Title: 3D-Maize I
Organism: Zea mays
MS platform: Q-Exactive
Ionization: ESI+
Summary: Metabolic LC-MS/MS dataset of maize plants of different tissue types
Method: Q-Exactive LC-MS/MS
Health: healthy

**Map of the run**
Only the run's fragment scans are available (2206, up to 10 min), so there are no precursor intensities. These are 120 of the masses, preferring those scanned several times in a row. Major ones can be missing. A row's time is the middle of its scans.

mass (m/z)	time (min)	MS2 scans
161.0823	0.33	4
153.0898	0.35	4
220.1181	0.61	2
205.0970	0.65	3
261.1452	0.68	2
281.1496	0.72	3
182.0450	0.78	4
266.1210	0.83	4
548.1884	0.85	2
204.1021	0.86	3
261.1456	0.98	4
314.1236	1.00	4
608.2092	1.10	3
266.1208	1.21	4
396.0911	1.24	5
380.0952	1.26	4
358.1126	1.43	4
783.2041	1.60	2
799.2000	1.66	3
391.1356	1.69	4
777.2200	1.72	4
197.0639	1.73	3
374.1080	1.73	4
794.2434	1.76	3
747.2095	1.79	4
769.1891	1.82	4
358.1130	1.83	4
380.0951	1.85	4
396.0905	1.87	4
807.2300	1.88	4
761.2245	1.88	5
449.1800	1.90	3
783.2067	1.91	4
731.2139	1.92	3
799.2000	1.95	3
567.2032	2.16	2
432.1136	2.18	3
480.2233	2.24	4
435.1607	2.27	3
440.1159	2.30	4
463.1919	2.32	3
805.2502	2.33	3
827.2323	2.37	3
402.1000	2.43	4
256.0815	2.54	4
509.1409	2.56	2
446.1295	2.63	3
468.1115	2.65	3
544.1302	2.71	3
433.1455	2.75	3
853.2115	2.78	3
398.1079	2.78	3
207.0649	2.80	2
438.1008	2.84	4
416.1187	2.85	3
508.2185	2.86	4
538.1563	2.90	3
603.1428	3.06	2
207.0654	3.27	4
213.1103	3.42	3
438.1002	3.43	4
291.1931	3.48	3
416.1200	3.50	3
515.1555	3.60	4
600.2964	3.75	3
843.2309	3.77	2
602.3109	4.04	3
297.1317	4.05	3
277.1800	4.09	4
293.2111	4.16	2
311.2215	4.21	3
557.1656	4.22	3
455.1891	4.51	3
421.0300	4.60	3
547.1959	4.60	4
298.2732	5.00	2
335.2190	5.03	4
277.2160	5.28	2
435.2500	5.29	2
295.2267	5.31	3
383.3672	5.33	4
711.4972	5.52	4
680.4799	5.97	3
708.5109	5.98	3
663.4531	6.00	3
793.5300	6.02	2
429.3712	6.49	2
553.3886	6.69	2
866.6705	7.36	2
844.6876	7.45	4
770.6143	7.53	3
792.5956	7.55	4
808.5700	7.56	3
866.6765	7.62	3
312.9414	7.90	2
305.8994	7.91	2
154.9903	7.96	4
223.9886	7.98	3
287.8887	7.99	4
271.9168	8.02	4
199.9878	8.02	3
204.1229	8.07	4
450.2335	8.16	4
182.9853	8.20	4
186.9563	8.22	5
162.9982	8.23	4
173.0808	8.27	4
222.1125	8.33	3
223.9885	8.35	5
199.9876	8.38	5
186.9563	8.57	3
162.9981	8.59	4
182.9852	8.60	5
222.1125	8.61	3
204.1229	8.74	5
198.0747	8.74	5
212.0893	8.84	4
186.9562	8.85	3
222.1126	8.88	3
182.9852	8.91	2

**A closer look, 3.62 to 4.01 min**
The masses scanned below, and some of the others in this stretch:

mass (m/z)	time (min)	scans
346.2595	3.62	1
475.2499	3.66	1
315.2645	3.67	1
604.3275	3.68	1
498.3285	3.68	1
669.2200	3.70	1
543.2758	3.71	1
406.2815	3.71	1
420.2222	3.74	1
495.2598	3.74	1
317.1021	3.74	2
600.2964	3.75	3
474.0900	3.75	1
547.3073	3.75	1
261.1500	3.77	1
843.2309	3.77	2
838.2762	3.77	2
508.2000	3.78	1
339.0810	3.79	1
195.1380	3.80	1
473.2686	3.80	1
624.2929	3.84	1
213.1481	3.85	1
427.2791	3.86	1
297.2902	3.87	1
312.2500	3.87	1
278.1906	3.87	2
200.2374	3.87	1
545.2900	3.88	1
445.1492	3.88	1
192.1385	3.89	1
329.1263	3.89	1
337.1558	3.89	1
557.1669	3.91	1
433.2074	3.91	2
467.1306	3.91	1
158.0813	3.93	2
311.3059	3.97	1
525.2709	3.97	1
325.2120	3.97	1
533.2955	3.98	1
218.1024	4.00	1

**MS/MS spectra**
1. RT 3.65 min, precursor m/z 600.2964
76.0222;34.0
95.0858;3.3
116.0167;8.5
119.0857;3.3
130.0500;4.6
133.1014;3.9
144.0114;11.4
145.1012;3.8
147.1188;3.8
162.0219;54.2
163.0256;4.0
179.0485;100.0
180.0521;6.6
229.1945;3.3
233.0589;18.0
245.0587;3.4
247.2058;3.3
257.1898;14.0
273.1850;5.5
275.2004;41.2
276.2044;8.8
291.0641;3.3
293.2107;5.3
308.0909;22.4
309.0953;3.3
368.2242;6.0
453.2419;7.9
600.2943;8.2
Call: Tentative composition C28H46N3O9S+. (p = 0.64).
Fragment ions:
76.0222: C2H6NS+
116.0167: C4H6NOS+
130.0500: C5H8NO3+
144.0114: C5H6NO2S+
273.1850: C18H25O2+
600.2943: C28H46N3O9S+ (precursor)

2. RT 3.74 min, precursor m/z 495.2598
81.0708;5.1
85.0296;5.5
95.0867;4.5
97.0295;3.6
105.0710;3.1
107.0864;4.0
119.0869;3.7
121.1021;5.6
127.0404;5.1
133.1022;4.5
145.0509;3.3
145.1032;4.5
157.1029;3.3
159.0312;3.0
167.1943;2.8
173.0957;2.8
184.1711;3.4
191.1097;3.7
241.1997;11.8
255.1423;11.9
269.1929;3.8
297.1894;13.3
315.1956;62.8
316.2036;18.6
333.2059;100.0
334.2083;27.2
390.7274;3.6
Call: C26H39O9+; most likely C26H38O9 as [M+H]+. No structure assigned. (p = 0.72).
Fragment ions:
81.0708: C6H9+
85.0296: C4H5O2+
95.0867: C7H11+
121.1021: C9H13+
127.0404: C6H7O3+
133.1022: C10H13+
315.1956: C20H27O3+
316.2036: C20H28O3+•
333.2059: C20H29O4+
Chance of each structure for C26H38O9 [M+H]+:
C=C1C(=O)C23CCC4C(C)(C(=O)OC5OC(CO)C(O)C(O)C5O)CCCC4(C)C2(O)CCC1C3: 0.10
not listed: 0.90

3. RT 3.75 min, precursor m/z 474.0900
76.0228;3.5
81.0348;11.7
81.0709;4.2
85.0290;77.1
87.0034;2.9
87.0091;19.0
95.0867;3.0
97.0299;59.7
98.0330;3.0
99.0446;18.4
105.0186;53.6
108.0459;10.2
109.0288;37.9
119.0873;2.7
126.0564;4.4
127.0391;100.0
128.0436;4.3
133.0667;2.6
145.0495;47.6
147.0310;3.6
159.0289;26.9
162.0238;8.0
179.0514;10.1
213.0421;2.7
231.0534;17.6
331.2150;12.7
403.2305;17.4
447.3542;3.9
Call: Small ions: 105.0186 C3H5O4+, 99.0446 C5H7O2+, 85.0290 C4H5O2+. No confident formula. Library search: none.

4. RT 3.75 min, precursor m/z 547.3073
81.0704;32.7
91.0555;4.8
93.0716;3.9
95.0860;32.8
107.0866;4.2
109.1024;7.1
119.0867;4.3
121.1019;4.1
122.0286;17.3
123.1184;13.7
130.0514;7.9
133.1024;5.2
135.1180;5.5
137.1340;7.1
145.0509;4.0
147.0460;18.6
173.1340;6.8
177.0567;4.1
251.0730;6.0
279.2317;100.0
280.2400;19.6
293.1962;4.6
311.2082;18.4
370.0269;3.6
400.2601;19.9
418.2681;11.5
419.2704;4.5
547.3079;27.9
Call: Neutral losses: C5H7NO3 to 418.2681. Small ions: 173.1340 C13H17+, 135.1180 C10H15+, 133.1024 C10H13+, 109.1024 C8H13+, 95.0860 C7H11+, 81.0704 C6H9+. No confident formula. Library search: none.

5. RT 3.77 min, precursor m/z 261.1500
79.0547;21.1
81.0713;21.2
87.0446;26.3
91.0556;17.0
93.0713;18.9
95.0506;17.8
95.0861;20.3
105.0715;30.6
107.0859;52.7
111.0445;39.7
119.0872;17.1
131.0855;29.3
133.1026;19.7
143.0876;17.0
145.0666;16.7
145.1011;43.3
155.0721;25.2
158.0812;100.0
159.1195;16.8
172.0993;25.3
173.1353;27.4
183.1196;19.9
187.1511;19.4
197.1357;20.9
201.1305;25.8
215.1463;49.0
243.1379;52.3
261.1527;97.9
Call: Neutral losses: CH2O2 to 215.1463, C2H4O2 to 201.1305, CH2O2 + H2O to 197.1357, C2H2O3 to 187.1511. Small ions: 145.1011 C11H13+, 131.0855 C10H11+, 107.0859 C8H11+, 95.0861 C7H11+, 87.0446 C4H7O2+, 79.0547 C6H7+. No confident formula. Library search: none.

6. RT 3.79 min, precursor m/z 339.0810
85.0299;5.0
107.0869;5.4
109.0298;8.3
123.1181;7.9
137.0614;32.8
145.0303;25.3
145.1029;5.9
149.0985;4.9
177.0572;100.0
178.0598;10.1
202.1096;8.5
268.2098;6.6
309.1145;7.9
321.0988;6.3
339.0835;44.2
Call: Small ions: 123.1181 C9H15+, 107.0869 C8H11+. No confident formula. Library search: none.

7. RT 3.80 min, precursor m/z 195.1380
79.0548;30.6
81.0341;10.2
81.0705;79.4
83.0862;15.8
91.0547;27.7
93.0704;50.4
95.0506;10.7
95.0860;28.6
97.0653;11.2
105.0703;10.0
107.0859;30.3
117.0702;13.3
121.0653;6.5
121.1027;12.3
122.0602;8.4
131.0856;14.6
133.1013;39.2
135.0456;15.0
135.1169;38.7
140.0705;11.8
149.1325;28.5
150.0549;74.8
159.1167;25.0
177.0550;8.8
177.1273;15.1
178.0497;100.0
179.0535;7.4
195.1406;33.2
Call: The ion is C12H19O2+. (p = 1.00).
Fragment ions:
79.0548: C6H7+
81.0341: C5H5O+
81.0705: C6H9+
83.0862: C6H11+
91.0547: C7H7+
93.0704: C7H9+
95.0860: C7H11+
97.0653: C6H9O+
105.0703: C8H9+
107.0859: C8H11+
117.0702: C9H9+
121.0653: C8H9O+
131.0856: C10H11+
133.1013: C10H13+
135.1169: C10H15+
149.1325: C11H17+
159.1167: C12H15+
177.1273: C12H17O+
195.1406: C12H19O2+ (precursor)

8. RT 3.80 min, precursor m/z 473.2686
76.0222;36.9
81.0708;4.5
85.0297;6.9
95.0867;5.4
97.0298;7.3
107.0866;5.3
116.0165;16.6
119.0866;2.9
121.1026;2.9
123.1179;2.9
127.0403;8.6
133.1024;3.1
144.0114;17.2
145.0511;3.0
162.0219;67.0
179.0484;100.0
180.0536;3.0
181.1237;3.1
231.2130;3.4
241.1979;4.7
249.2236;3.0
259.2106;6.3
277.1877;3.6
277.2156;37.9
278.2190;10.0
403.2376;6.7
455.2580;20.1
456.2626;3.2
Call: Tentative composition C23H41N2O6S+. (p = 0.80).
Fragment ions:
76.0222: C2H6NS+
81.0708: C6H9+
85.0297: C4H5O2+
95.0867: C7H11+
97.0298: C5H5O2+
107.0866: C8H11+
116.0165: C4H6NOS+
127.0403: C6H7O3+
144.0114: C5H6NO2S+
179.0484: C5H11N2O3S+
259.2106: C15H31OS+
455.2580: C23H39N2O5S+

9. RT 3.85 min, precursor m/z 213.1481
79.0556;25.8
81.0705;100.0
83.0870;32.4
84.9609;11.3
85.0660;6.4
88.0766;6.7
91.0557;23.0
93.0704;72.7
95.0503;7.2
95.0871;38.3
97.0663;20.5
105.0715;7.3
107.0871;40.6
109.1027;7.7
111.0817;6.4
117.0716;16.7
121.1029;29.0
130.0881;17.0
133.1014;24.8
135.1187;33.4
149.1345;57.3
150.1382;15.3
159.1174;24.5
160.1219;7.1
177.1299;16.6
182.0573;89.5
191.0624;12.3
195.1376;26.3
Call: The ion is C12H21O3+. This ion alone may not settle the call. Much of the strong signal is not assigned to this ion.

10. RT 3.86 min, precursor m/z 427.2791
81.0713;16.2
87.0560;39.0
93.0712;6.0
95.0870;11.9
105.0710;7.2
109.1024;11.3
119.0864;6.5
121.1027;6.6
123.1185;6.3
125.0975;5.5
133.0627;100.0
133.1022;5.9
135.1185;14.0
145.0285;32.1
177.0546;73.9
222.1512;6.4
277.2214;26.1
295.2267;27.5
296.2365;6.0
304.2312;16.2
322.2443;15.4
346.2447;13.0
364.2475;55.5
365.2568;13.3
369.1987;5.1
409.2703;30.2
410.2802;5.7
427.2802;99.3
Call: Neutral losses: H2O to 409.2703. Small ions: 133.1022 C10H13+, 119.0864 C9H11+, 109.1024 C8H13+, 105.0710 C8H9+, 87.0560 C3H7N2O+. No confident formula. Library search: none.

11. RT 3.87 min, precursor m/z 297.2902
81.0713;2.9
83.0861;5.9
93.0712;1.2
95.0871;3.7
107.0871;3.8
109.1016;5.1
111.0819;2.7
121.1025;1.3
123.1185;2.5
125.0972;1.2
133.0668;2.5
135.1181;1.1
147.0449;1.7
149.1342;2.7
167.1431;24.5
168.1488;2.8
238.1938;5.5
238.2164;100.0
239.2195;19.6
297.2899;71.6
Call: Tentative formulas, best first: C18H37N2O+ 0.67. If right, neutral C18H36N2O, [M+H]+. If C18H37N2O+: assigned ions: 238.2164 C15H28NO+, 167.1431 C11H19O+, 109.1016 C8H13+, 83.0861 C6H11+. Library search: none.

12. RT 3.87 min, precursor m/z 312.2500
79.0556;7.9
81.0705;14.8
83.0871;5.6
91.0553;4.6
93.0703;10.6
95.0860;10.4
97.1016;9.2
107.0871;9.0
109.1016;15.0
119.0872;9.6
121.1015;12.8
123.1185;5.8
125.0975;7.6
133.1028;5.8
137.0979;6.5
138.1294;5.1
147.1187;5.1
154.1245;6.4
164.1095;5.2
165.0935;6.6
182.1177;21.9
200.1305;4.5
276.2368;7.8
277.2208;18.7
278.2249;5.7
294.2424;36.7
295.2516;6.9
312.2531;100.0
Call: Small ions: 109.1016 C8H13+, 97.1016 C7H13+, 95.0860 C7H11+, 93.0703 C7H9+, 91.0553 C7H7+, 81.0705 C6H9+. No confident formula. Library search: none.

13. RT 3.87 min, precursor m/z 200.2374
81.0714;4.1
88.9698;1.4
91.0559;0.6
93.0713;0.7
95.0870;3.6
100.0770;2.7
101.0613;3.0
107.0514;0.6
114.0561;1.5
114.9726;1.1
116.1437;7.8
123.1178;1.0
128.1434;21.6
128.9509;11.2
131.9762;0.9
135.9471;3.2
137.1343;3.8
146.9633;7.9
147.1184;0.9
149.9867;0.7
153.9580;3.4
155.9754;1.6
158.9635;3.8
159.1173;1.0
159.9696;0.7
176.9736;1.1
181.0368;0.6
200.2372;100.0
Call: Tentative composition C13H30N+.

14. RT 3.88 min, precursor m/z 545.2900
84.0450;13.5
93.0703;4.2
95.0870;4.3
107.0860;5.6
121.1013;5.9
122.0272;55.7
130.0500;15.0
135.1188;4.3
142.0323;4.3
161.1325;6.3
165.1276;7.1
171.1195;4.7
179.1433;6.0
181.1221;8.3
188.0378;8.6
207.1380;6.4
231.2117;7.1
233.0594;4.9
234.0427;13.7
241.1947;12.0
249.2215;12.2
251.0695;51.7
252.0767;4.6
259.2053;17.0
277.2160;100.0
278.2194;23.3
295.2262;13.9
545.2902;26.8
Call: Small ions: 161.1325 C12H17+, 130.0500 C5H8NO3+, 121.1013 C9H13+, 107.0860 C8H11+, 84.0450 C4H6NO+. No confident formula. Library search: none.

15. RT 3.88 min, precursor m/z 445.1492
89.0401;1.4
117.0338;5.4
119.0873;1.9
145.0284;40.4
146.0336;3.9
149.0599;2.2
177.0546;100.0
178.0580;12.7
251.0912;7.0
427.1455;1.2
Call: [M+H]+ of C23H24O9; best candidate, uncertain: Diferuloyl glycerol, COc1cc(C=CC(=O)OCC(O)COC(=O)C=Cc2ccc(O)c(OC)c2)ccc1O. (p = 0.61).
Fragment ions:
117.0338: C8H5O+
145.0284: C9H5O2+
177.0546: C10H9O3+
251.0912: C13H15O5+
Chance of each structure for C23H24O9 [M+H]+:
Diferuloyl glycerol, COc1cc(C=CC(=O)OCC(O)COC(=O)C=Cc2ccc(O)c(OC)c2)ccc1O: 0.61
1,2-diferuloyl-glycerol, COc1cc(C=CC(=O)OCC(CO)OC(=O)C=Cc2ccc(O)c(OC)c2)ccc1O: 0.26
not listed: 0.13

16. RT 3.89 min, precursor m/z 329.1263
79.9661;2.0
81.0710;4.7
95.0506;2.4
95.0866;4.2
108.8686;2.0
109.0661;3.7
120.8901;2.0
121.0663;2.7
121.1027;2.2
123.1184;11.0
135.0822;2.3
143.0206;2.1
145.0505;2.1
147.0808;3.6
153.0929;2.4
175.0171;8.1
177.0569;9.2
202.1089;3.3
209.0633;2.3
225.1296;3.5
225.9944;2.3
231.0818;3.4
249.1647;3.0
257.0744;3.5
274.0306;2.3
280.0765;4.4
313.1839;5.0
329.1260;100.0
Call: The ion is C19H18N2NaO2+. This ion alone may not settle the call.

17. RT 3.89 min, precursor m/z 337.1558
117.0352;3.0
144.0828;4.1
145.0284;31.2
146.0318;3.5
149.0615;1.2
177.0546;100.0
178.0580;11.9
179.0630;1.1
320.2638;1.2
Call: [M+H]+ of C20H20N2O3, probably COc1cc(C=CC(=O)NCCc2c[nH]c3ccccc23)ccc1O. (p = 0.76).
Fragment ions:
145.0284: C9H5O2+
177.0546: C10H9O3+ feruloyl acylium
Chance of each structure for C20H20N2O3 [M+H]+:
COc1cc(C=CC(=O)NCCc2c[nH]c3ccccc23)ccc1O: 0.76
not listed: 0.24

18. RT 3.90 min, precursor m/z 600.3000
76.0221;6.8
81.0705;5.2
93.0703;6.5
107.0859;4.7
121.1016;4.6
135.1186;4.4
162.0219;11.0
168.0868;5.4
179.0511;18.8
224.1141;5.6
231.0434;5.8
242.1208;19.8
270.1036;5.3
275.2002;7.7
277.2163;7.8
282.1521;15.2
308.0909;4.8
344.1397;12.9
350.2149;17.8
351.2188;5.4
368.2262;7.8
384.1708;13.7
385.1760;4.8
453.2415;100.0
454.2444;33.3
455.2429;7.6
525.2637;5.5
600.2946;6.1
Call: Small ions: 93.0703 C7H9+, 81.0705 C6H9+. No confident formula. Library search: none.

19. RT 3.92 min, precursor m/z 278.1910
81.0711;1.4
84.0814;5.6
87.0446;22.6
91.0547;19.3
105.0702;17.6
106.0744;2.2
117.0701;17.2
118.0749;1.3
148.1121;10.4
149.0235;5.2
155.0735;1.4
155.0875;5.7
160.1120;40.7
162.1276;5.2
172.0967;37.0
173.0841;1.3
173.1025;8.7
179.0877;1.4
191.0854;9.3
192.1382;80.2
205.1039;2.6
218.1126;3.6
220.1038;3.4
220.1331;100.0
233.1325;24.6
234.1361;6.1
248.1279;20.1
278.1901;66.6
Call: The ion is C20H24N+. A better scan would help confirm this. Much of the strong signal is not assigned to this ion.

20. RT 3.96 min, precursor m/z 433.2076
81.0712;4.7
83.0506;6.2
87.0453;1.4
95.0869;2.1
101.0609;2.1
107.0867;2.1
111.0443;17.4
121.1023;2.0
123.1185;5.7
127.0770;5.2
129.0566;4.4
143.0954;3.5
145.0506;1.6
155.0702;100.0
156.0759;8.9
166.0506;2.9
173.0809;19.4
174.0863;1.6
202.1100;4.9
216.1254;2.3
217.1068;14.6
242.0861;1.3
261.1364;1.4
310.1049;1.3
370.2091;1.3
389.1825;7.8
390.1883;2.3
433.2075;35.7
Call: [M+H]+ of C20H32O10; best candidate, uncertain: 1,4,7,14,17,20-hexaoxacyclohexacosane-8,13,21,26-tetrone, O=C1CCCCC(=O)OCCOCCOC(=O)CCCCC(=O)OCCOCCO1. (p = 0.65). Class: Carboxylic acids and derivatives.
Fragment ions:
81.0712: C6H9+
111.0443: C6H7O2+
155.0702: C8H11O3+
173.0809: C8H13O4+
217.1068: C10H17O5+
389.1825: C18H29O9+
433.2075: C20H33O10+ (precursor)
Chance of each structure for C20H32O10 [M+H]+:
1,4,7,14,17,20-hexaoxacyclohexacosane-8,13,21,26-tetrone, O=C1CCCCC(=O)OCCOCCOC(=O)CCCCC(=O)OCCOCCO1: 0.65
not listed: 0.35

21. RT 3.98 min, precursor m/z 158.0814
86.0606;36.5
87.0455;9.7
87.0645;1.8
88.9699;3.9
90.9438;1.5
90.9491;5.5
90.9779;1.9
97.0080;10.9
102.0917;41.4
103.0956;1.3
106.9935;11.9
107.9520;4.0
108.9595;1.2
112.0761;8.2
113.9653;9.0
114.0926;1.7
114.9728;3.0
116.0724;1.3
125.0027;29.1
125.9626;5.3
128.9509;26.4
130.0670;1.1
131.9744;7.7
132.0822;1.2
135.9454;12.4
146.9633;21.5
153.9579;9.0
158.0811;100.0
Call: Tentative composition C7H12NO3+. This ion alone may not settle the call.

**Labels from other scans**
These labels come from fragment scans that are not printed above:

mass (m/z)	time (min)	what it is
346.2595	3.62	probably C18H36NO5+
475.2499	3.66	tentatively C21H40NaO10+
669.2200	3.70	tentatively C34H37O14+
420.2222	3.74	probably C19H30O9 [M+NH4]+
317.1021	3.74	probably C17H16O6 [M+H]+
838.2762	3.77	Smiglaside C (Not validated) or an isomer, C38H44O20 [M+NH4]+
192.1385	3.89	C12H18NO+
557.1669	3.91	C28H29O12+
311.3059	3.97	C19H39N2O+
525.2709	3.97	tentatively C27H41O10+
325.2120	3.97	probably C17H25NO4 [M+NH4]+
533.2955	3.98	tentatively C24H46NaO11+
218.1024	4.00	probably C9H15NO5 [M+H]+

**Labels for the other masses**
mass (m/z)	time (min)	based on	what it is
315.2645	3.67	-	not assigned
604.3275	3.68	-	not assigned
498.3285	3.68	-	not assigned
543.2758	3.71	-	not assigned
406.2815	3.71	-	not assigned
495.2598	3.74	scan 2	probably C26H38O9 [M+H]+
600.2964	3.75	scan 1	tentatively C28H46N3O9S+
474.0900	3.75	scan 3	not assigned
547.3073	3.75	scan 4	not assigned
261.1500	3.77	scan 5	not assigned
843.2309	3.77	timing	probably [M+Na]+ of the molecule that gives 838.2762 (Smiglaside C (Not validated) or an isomer)
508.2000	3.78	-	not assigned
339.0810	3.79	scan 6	not assigned
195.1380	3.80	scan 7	C12H19O2+
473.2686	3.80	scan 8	tentatively C23H41N2O6S+
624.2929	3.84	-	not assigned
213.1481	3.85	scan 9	probably C12H21O3+ (the spectrum may be mixed)
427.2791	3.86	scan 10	not assigned
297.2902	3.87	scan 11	not assigned
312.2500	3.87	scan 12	not assigned
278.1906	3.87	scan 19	probably C20H24N+ (the spectrum may be mixed)
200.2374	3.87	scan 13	tentatively C13H30N+
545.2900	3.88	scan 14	not assigned
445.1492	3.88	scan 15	tentatively Diferuloyl glycerol, C23H24O9 [M+H]+
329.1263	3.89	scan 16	probably C19H18N2NaO2+
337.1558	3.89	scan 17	likely COc1cc(C=CC(=O)NCCc2c[nH]c3ccccc23)ccc1O, C20H20N2O3 [M+H]+
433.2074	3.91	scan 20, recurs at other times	tentatively 1,4,7,14,17,20-hexaoxacyclohexacosane-8,13,21,26-tetrone, C20H32O10 [M+H]+, usually a lab contaminant (perhaps background, or a peak's tail)
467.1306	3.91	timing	probably [M+Na]+ of the molecule that gives 445.1492 (tentatively Diferuloyl glycerol)
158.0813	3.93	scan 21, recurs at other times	tentatively C7H12NO3+ (perhaps background, or a peak's tail)

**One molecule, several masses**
- At 3.77 min, 2 masses probably come from one molecule, Smiglaside C (Not validated) or an isomer (C38H44O20): 838.2762 [M+NH4]+ and 843.2309 [M+Na]+.
- At 3.88 min, 2 masses probably come from one molecule, tentatively Diferuloyl glycerol (C23H24O9): 445.1492 [M+H]+ and 467.1306 [M+Na]+.